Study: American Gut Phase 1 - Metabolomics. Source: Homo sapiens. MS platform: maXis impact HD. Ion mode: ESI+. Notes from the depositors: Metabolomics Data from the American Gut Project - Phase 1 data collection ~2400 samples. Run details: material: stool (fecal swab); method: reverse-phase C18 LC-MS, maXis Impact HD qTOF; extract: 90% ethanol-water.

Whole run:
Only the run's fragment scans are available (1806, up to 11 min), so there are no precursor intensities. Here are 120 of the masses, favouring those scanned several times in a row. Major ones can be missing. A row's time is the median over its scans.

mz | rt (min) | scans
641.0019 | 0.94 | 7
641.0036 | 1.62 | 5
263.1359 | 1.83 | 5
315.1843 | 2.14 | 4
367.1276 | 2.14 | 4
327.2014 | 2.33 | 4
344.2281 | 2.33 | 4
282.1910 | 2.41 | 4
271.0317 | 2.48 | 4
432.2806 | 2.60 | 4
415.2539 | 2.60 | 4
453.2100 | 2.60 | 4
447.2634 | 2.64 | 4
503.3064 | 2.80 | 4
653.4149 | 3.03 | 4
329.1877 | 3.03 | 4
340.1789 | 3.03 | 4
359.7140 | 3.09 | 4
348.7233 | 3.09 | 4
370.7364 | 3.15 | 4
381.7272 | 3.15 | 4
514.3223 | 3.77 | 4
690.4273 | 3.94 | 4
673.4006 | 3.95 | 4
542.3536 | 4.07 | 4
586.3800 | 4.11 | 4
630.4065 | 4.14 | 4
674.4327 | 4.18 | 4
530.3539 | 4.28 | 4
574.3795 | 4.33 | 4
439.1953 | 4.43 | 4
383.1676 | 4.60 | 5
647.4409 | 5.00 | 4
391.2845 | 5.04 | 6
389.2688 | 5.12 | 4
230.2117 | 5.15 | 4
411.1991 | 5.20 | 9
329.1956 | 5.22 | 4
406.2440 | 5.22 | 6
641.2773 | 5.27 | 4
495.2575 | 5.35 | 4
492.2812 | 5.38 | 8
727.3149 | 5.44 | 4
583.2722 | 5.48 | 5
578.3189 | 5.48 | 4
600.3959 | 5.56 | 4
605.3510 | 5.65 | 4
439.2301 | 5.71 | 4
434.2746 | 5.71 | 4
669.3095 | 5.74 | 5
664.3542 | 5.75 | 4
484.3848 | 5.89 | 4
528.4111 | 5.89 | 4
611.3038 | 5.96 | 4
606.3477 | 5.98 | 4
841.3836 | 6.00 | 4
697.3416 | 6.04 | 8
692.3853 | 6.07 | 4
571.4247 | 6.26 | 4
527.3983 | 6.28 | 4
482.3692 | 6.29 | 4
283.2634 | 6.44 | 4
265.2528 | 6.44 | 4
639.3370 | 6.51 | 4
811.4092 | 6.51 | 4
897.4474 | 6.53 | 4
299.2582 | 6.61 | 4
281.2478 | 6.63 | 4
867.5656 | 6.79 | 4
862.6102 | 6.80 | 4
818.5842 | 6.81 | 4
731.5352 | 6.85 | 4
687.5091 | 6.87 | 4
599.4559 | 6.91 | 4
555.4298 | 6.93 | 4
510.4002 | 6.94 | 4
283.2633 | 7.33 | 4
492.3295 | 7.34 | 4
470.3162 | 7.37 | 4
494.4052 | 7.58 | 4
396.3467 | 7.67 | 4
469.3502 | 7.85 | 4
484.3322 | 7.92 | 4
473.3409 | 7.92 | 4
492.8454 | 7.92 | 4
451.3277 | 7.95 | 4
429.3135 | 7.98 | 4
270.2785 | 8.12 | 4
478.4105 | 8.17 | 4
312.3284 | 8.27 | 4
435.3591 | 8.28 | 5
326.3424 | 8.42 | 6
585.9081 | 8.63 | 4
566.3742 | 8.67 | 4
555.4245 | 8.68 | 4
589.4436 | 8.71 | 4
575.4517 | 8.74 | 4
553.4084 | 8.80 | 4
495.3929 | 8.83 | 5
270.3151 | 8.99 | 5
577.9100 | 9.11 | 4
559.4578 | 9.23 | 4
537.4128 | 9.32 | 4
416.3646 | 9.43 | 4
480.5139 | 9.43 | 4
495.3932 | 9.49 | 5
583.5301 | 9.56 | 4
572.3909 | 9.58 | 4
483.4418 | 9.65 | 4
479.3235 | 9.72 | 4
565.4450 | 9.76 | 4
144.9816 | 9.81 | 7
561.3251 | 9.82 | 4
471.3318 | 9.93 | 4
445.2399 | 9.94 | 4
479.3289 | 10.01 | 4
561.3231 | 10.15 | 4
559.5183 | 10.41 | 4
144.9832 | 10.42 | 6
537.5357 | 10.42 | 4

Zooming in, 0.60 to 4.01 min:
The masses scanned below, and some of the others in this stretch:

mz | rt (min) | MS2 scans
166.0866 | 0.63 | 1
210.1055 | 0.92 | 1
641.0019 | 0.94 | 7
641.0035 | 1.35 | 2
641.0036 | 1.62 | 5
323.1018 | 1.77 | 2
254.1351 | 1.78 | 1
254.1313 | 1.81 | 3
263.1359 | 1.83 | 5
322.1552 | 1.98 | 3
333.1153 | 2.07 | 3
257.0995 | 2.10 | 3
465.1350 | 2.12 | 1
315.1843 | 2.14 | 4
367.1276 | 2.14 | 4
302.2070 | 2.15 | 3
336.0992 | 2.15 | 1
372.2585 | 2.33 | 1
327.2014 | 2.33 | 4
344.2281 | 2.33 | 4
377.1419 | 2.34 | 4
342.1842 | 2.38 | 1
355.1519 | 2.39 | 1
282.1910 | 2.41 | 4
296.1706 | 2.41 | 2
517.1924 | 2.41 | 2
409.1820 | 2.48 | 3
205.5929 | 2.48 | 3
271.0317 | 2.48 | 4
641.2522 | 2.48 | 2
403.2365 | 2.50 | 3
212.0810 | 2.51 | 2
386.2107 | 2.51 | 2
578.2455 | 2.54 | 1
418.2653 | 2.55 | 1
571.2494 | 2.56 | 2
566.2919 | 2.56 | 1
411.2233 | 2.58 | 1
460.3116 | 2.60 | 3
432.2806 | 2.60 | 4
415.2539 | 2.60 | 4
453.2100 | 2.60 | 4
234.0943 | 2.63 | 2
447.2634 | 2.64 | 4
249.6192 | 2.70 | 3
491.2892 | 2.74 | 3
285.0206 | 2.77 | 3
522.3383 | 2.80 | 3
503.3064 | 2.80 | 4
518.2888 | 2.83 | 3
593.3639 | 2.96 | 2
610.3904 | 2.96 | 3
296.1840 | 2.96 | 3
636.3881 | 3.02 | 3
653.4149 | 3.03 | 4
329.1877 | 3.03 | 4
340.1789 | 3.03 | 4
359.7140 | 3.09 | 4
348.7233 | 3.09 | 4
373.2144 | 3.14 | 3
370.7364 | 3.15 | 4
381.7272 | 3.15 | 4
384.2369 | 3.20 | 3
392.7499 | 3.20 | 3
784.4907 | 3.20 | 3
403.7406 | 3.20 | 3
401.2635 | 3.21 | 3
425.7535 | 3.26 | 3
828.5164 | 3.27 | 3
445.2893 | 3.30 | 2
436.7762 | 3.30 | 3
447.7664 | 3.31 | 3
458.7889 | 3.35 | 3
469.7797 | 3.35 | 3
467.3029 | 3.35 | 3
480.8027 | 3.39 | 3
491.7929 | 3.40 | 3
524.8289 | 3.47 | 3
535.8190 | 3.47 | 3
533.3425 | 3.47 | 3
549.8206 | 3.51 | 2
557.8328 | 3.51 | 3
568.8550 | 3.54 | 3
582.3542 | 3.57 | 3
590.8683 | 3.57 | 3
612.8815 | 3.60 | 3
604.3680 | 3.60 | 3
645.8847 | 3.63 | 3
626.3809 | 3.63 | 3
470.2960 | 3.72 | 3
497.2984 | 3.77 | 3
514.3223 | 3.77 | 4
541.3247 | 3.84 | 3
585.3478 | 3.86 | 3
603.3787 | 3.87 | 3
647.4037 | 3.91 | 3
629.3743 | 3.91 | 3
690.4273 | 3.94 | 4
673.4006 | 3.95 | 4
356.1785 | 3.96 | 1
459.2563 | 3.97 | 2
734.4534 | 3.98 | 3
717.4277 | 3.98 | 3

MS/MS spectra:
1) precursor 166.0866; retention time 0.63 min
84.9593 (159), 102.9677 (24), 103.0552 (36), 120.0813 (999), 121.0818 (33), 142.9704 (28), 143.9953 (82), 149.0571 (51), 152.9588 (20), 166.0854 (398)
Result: [M+H]+ of C9H11NO2, probably Phenylalanine, NC(Cc1ccccc1)C(=O)O. This scan alone may not settle the call. (p = 0.88).
Chance of each structure for C9H11NO2 [M+H]+: Phenylalanine, NC(Cc1ccccc1)C(=O)O: 88%; something else: 12%
Peaks: 120.0813 = C8H10N+ phenylalanine immonium; 166.0854 = C9H12NO2+ precursor

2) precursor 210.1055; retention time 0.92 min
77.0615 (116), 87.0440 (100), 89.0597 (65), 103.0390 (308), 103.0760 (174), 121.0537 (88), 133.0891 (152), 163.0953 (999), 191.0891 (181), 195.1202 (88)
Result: No confident formula. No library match.

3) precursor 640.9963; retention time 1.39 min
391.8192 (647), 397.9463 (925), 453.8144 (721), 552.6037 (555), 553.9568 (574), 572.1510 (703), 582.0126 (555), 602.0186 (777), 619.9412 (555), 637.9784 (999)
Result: Reads as inorganic or metal-containing ion. (p = 0.65)

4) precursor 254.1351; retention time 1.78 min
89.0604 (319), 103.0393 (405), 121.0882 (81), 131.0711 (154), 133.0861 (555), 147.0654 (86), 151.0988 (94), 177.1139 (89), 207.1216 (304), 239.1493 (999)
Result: Low-mass fragments fit 103.0393 C4H7O3+, 89.0604 C4H9O2+. No confident formula. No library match.

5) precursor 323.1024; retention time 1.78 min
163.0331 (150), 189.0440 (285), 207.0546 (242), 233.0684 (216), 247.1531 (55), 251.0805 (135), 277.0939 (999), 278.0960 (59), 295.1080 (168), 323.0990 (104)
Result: Best ion formula, uncertain: C18H15N2O4+. This scan alone may not settle the call.

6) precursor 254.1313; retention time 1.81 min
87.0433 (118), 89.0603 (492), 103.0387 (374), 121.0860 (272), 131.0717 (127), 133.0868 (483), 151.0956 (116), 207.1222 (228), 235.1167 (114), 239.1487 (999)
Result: No confident formula. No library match.

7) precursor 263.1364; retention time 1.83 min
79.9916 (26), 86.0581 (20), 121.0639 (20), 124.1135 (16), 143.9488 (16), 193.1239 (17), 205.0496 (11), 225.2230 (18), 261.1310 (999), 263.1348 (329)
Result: Best ion formula, uncertain: C12H20N2NaO3+. This ion alone may not settle the call.

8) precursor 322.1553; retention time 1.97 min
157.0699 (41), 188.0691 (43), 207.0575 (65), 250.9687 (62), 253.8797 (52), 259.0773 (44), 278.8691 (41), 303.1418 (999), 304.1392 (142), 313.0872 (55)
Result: Best ion formula, uncertain: C19H20N3O2+. This scan alone may not settle the call.

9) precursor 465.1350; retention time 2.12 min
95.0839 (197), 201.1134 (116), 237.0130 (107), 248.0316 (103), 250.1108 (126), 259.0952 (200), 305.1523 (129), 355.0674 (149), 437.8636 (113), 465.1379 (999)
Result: Best ion formula, uncertain: C20H26NaO11+. This scan alone may not settle the call.

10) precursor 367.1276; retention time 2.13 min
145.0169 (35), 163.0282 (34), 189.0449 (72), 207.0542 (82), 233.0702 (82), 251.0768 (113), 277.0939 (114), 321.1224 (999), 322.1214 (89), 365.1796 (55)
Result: Best ion formula, uncertain: C20H19N2O5+. This scan alone may not settle the call. (p = 0.82).
Peaks: 207.0542 = C13H7N2O+; 233.0702 = C15H9N2O+; 251.0768 = C12H13NO5+•; 277.0939 = C14H15NO5+•; 321.1224 = C19H17N2O3+ (loss of CH2O2)

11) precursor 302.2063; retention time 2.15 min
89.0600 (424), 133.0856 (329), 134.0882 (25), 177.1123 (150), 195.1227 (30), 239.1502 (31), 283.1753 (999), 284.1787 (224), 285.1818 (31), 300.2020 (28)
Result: Reads as magnesium adduct ion (MgC16H31O2Na+). (p = 0.53)

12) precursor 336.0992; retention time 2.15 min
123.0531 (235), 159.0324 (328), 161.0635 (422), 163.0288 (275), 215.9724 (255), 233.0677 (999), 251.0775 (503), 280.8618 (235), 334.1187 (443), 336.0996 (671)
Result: No confident formula. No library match.

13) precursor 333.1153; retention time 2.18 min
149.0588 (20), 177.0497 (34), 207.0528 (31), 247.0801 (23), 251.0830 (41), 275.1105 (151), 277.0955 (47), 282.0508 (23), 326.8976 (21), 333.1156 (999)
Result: Best ion formula, uncertain: C12H22NaO9+. This scan alone may not settle the call.

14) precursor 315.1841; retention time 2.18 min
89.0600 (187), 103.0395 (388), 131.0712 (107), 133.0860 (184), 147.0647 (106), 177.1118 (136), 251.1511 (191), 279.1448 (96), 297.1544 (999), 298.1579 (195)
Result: Reads as magnesium adduct ion (MgC15H31O3S+). (p = 0.50)

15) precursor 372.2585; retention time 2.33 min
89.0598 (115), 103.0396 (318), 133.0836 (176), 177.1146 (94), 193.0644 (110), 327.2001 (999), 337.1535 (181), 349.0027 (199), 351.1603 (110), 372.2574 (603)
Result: Mass differences fit C2H7N to 327.2001. Low-mass fragments fit 103.0396 C4H7O3+, 89.0598 C4H9O2+. No confident formula. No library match.

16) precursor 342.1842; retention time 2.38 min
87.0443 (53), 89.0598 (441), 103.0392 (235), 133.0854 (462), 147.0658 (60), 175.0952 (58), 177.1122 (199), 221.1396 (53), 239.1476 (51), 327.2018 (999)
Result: Reads as magnesium adduct ion (MgC18H28N3S+). (p = 0.64)

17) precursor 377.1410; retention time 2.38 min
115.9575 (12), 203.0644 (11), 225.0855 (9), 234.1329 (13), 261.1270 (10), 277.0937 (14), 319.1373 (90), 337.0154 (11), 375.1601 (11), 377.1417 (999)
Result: Best ion formula, uncertain: C14H26NaO10+. This scan alone may not settle the call. (p = 0.90)

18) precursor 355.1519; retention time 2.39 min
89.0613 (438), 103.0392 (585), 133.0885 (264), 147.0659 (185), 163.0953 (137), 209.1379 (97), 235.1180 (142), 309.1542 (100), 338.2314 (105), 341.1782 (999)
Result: Low-mass fragments fit 103.0392 C4H7O3+. No confident formula. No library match.

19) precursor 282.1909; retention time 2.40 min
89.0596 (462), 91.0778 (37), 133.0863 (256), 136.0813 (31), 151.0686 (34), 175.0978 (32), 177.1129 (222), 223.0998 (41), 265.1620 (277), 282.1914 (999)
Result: The ion is C12H28NO6+. This scan alone may not settle the call. (p = 0.96).
Peaks: 89.0596 = C4H9O2+; 282.1914 = C12H28NO6+ precursor

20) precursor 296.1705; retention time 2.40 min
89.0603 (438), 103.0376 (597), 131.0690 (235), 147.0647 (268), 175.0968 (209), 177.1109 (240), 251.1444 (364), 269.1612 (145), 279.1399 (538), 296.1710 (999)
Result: Best ion formula, uncertain: C12H26NO7+. The call may need more than this one scan.

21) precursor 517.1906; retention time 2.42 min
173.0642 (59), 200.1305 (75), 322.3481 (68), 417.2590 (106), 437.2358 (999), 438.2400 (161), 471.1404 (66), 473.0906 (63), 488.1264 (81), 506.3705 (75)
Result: Best ion formula, uncertain: C18H38NaO13S+. This ion alone may not settle the call. (p = 0.54).
Peaks: 437.2358 = C18H38NaO10+ (loss of SO3)

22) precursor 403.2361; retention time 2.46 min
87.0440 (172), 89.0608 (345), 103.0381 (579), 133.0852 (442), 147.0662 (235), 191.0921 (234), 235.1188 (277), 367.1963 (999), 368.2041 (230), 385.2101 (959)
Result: Reads as metal adduct ion. (p = 0.55)

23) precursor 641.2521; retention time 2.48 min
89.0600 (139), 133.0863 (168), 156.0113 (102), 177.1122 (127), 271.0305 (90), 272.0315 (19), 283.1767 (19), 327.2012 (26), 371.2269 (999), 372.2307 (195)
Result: Low-mass fragments fit 89.0600 C4H9O2+. No confident formula. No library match.

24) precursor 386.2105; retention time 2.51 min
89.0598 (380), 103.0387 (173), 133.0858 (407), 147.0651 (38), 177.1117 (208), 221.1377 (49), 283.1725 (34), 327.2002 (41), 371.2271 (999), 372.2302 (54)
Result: Reads as magnesium adduct ion (MgC13H34N2O9+). This scan alone may not settle the call. (p = 0.73)

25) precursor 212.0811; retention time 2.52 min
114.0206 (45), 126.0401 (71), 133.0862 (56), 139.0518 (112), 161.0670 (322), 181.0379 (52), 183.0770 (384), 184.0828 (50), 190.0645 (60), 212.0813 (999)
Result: Best ion formula, uncertain: C12H10N3O+. This scan alone may not settle the call.

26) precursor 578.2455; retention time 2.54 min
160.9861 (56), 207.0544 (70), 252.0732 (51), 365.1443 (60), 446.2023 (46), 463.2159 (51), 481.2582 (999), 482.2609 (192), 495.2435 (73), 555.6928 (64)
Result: Tentative formulas, best first: C30H41KN3O4S+ 0.57. The first would be C30H41N3O4S as [M+K]+. Under C30H41KN3O4S+: assigned ions: 495.2435 C27H40KN2O2S+, 446.2023 C25H33KN3S+, 365.1443 C20H26KN2S+, 252.0732 C9H15KN3O3+, 207.0544 C13H7N2O+. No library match.

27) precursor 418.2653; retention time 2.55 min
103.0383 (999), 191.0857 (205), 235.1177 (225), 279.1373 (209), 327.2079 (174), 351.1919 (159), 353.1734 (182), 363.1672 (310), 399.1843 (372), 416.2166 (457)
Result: Low-mass fragments fit 103.0383 C4H7O3+. No confident formula. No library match.

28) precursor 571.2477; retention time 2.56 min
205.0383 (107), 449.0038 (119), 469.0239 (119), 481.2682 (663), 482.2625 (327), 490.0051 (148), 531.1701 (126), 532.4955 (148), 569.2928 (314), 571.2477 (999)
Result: Best ion formula, uncertain: C29H40NaO10+. This scan alone may not settle the call. Much of the strong signal is not assigned to this ion.

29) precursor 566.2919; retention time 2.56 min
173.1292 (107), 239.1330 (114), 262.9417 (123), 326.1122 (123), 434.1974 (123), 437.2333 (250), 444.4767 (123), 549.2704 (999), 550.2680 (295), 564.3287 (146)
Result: Best ion formula, uncertain: C29H44NO10+. This ion alone may not settle the call. (p = 0.63).
Peaks: 434.1974 = C26H28NO5+; 437.2333 = C27H33O5+; 549.2704 = C29H41O10+ (loss of NH3)

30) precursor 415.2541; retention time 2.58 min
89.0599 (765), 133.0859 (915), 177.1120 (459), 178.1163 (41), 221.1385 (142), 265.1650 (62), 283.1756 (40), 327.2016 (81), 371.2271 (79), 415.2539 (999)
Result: C18H38O10, seen as [M+H]+. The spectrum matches Nonaethylene glycol, OCCOCCOCCOCCOCCOCCOCCOCCOCCO (MSI level 2).
Peaks: 89.0599 = C4H9O2+ (piece *CCOCCO); 177.1120 = C8H17O4+ (piece *CCOCCOCCOCCO); 221.1385 = C10H21O5+ (piece *CCOCCOCCOCCOCCO); 265.1650 = C12H25O6+ (piece *CCOCCOCCOCCOCCOCCO); 283.1756 = C12H27O7+ (piece *OCCOCCOCCOCCOCCOCCO); 327.2016 = C14H31O8+ (piece *OCCOCCOCCOCCOCCOCCOCCO); 371.2271 = C16H35O9+ (loss of C2H4O); 415.2539 = C18H39O10+ precursor

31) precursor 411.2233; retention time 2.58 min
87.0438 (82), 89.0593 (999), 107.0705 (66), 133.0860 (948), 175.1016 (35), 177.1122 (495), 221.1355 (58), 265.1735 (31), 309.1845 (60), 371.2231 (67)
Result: Best ion formula, uncertain: C18H35O10+. This scan alone may not settle the call. (p = 0.80).
Peaks: 87.0438 = C4H7O2+; 89.0593 = C4H9O2+; 107.0705 = C4H11O3+; 177.1122 = C8H17O4+

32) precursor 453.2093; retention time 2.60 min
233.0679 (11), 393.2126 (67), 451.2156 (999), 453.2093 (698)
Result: Comes out with scan 30, and the two masses fit one molecule, C18H38O10, as [M+H]+ there and [M+K]+ here. So this ion is probably C18H38KO10+.

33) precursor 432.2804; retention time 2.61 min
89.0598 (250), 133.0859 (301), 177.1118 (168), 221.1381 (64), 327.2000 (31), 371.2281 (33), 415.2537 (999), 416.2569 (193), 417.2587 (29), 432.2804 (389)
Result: Elutes with scan 30, and together they fit one molecule, C18H38O10, as [M+H]+ there and [M+NH4]+ here. [M+NH4]+ of C18H38O10, probably Nonaethylene glycol, OCCOCCOCCOCCOCCOCCOCCOCCOCCO. (p = 0.87). Class: Organooxygen compounds.
Chance of each structure for C18H38O10 [M+NH4]+: Nonaethylene glycol, OCCOCCOCCOCCOCCOCCOCCOCCOCCO: 87%; something else: 13%
Peaks: 89.0598 = C4H9O2+ (piece *CCOCCO); 177.1118 = C8H17O4+ (piece *CCOCCOCCOCCO); 221.1381 = C10H21O5+ (piece *CCOCCOCCOCCOCCO); 415.2537 = C18H39O10+ (loss of NH3); 432.2804 = C18H42NO10+ precursor

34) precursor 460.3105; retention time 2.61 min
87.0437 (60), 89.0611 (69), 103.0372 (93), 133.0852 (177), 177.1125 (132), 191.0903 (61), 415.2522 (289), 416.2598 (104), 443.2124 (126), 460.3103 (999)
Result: Mass differences fit C2H7N to 415.2522. Low-mass fragments fit 87.0437 C4H7O2+. No confident formula. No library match.

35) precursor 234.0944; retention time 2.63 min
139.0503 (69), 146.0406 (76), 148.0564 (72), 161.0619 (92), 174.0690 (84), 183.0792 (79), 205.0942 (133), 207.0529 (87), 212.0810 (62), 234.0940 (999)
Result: No confident formula. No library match.

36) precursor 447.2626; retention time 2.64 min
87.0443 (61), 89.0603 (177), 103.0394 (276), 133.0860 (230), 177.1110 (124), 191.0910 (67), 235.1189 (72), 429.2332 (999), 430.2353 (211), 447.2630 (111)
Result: Low-mass fragments fit 103.0394 C4H7O3+, 89.0603 C4H9O2+, 87.0443 C4H7O2+. No confident formula. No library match.

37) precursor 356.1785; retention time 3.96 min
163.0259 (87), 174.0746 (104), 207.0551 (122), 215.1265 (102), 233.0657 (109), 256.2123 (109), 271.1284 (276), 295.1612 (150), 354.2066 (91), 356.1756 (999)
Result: No confident formula. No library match.

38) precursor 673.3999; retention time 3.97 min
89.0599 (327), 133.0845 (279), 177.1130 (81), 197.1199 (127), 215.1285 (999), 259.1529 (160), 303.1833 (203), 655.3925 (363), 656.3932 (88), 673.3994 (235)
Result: Best ion formula, uncertain: C31H61O15+. This scan alone may not settle the call. (p = 0.81).
Chance of each structure for C31H60O15 [M+H]+: C#CCOCCOCCOCCOCCOCCOCCOCCOCCOCCOCCOCCOCCOCCOCCO: 10%; something else: 90%
Peaks: 89.0599 = C4H9O2+; 215.1285 = C11H19O4+; 259.1529 = C13H23O5+; 655.3925 = C31H59O14+ (loss of H2O); 673.3994 = C31H61O15+ precursor

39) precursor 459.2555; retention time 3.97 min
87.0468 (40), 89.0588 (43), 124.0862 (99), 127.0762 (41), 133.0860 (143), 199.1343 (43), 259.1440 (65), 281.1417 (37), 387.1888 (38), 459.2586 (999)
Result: Low-mass fragments fit 124.0862 C6H10N3+, 89.0588 C4H9O2+. No confident formula. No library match.

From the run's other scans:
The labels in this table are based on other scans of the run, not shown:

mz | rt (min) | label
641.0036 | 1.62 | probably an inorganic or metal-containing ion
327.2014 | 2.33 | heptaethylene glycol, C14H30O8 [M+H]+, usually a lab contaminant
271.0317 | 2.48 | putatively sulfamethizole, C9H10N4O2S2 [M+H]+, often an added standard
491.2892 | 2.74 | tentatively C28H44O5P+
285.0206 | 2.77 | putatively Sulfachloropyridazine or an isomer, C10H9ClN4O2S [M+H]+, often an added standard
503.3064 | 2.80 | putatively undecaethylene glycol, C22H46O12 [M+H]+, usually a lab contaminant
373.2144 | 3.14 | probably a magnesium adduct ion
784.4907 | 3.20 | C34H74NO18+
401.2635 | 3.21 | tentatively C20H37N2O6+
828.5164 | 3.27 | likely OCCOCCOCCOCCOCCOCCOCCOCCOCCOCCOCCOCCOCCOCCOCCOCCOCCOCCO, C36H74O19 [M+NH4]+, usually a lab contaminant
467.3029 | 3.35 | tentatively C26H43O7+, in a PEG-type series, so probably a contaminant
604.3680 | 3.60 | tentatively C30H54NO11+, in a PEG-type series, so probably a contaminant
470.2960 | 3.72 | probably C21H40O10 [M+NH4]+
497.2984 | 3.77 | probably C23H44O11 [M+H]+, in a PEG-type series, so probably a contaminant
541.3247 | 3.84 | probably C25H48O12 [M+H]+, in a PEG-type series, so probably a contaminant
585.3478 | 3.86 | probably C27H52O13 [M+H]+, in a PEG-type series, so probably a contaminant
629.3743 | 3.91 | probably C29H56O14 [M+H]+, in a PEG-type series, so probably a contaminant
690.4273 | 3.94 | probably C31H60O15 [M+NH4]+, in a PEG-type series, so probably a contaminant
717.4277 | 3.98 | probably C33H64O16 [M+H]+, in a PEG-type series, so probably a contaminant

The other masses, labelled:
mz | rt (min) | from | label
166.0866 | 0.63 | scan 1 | likely Phenylalanine, C9H11NO2 [M+H]+
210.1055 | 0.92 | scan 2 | unknown
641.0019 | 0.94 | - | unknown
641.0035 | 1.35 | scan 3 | probably an inorganic or metal-containing ion
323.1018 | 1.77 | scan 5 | tentatively C18H15N2O4+
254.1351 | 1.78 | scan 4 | unknown
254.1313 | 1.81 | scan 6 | unknown
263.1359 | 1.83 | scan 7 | tentatively C12H20N2NaO3+
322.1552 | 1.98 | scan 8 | tentatively C19H20N3O2+
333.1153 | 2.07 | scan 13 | tentatively C12H22NaO9+
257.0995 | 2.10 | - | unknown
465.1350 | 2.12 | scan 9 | tentatively C20H26NaO11+
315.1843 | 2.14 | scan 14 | probably a magnesium adduct ion
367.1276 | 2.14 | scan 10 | tentatively C20H19N2O5+
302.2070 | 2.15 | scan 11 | probably a magnesium adduct ion
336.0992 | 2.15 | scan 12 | unknown
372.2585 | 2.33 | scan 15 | unknown
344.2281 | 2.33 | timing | probably [M+NH4]+ of the molecule that gives 327.2014 (heptaethylene glycol), usually a lab contaminant
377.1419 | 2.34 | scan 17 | tentatively C14H26NaO10+
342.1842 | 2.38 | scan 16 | probably a magnesium adduct ion, in a PEG-type series, so probably a contaminant
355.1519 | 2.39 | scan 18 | unknown
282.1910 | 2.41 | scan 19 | probably C12H28NO6+
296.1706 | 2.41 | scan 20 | tentatively C12H26NO7+
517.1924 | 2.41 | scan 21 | tentatively C18H38NaO13S+
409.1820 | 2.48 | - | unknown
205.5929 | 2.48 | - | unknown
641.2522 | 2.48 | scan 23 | unknown
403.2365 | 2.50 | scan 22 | probably a metal adduct ion
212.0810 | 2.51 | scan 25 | tentatively C12H10N3O+
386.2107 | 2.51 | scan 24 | probably a magnesium adduct ion, in a PEG-type series, so probably a contaminant
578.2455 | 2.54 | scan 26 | unknown
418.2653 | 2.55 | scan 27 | unknown
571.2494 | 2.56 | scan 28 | tentatively C29H40NaO10+ (the spectrum may be mixed)
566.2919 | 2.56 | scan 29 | tentatively C29H44NO10+
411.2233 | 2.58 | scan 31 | tentatively C18H35O10+
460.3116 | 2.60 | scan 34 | unknown
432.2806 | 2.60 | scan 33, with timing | probably [M+NH4]+ of the molecule that gives 415.2539 (putatively Nonaethylene glycol), usually a lab contaminant
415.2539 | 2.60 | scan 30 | putatively Nonaethylene glycol, C18H38O10 [M+H]+, usually a lab contaminant
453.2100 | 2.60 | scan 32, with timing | probably [M+K]+ of the molecule that gives 415.2539 (putatively Nonaethylene glycol), usually a lab contaminant
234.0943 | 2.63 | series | likely a PEG-type polymer or detergent, one of a series with steps of C2H4O
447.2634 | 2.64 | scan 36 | unknown
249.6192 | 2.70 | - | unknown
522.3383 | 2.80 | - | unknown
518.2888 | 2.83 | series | likely a PEG-type polymer or detergent, one of a series with steps of C2H4O
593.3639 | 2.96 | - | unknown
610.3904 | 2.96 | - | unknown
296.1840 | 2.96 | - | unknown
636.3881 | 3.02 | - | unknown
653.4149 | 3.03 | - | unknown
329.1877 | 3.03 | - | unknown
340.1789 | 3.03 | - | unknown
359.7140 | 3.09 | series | likely a PEG-type polymer or detergent, one of a series with steps of C2H4O
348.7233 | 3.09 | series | likely a PEG-type polymer or detergent, one of a series with steps of C2H4O
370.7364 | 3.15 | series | likely a PEG-type polymer or detergent, one of a series with steps of C2H4O
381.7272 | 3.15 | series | likely a PEG-type polymer or detergent, one of a series with steps of C2H4O
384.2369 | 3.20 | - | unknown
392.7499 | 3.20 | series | likely a PEG-type polymer or detergent, one of a series with steps of C2H4O
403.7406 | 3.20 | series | likely a PEG-type polymer or detergent, one of a series with steps of C2H4O
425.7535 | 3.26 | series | likely a PEG-type polymer or detergent, one of a series with steps of C2H4O
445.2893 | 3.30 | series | likely a PEG-type polymer or detergent, one of a series with steps of C2H4O
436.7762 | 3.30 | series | likely a PEG-type polymer or detergent, one of a series with steps of C2H4O
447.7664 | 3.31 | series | likely a PEG-type polymer or detergent, one of a series with steps of C2H4O
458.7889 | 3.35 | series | likely a PEG-type polymer or detergent, one of a series with steps of C2H4O
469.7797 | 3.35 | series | likely a PEG-type polymer or detergent, one of a series with steps of C2H4O
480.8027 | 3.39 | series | likely a PEG-type polymer or detergent, one of a series with steps of C2H4O
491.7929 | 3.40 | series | likely a PEG-type polymer or detergent, one of a series with steps of C2H4O
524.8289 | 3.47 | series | likely a PEG-type polymer or detergent, one of a series with steps of C2H4O
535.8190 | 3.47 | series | likely a PEG-type polymer or detergent, one of a series with steps of C2H4O
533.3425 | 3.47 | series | likely a PEG-type polymer or detergent, one of a series with steps of C2H4O
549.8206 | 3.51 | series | likely a PEG-type polymer or detergent, one of a series with steps of C2H4O
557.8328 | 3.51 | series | likely a PEG-type polymer or detergent, one of a series with steps of C2H4O
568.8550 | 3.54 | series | likely a PEG-type polymer or detergent, one of a series with steps of C2H4O
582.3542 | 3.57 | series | likely a PEG-type polymer or detergent, one of a series with steps of C2H4O
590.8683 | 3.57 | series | likely a PEG-type polymer or detergent, one of a series with steps of C2H4O
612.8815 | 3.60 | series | likely a PEG-type polymer or detergent, one of a series with steps of C2H4O
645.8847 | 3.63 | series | likely a PEG-type polymer or detergent, one of a series with steps of C2H4O
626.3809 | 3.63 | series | likely a PEG-type polymer or detergent, one of a series with steps of C2H4O
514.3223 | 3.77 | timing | probably [M+NH4]+ of the molecule that gives 497.2984 (C23H44O11), in a PEG-type series, so probably a contaminant
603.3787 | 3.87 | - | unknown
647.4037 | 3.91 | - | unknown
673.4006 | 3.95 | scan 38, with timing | probably [M+H]+ of the molecule that gives 690.4273 (C31H60O15), in a PEG-type series, so probably a contaminant
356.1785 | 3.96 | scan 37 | unknown
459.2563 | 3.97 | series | likely a PEG-type polymer or detergent, one of a series with steps of C2H4O
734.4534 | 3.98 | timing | probably [M+NH4]+ of the molecule that gives 717.4277 (C33H64O16), in a PEG-type series, so probably a contaminant

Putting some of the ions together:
- At 2.33 min, 2 masses probably come from one molecule, heptaethylene glycol (C14H30O8), usually a lab contaminant: 327.2014 [M+H]+ and 344.2281 [M+NH4]+.
- At 2.60 min, 3 masses probably come from one molecule, putatively Nonaethylene glycol (C18H38O10), usually a lab contaminant: 415.2539 [M+H]+, 432.2806 [M+NH4]+ and 453.2100 [M+K]+.
- At 3.77 min, 2 masses probably come from one molecule, C23H44O11, in a PEG-type series, so probably a contaminant: 497.2984 [M+H]+ and 514.3223 [M+NH4]+.
- At 3.94 min, 2 masses probably come from one molecule, C31H60O15, in a PEG-type series, so probably a contaminant: 690.4273 [M+NH4]+ and 673.4006 [M+H]+.
- At 3.98 min, 2 masses probably come from one molecule, C33H64O16, in a PEG-type series, so probably a contaminant: 717.4277 [M+H]+ and 734.4534 [M+NH4]+.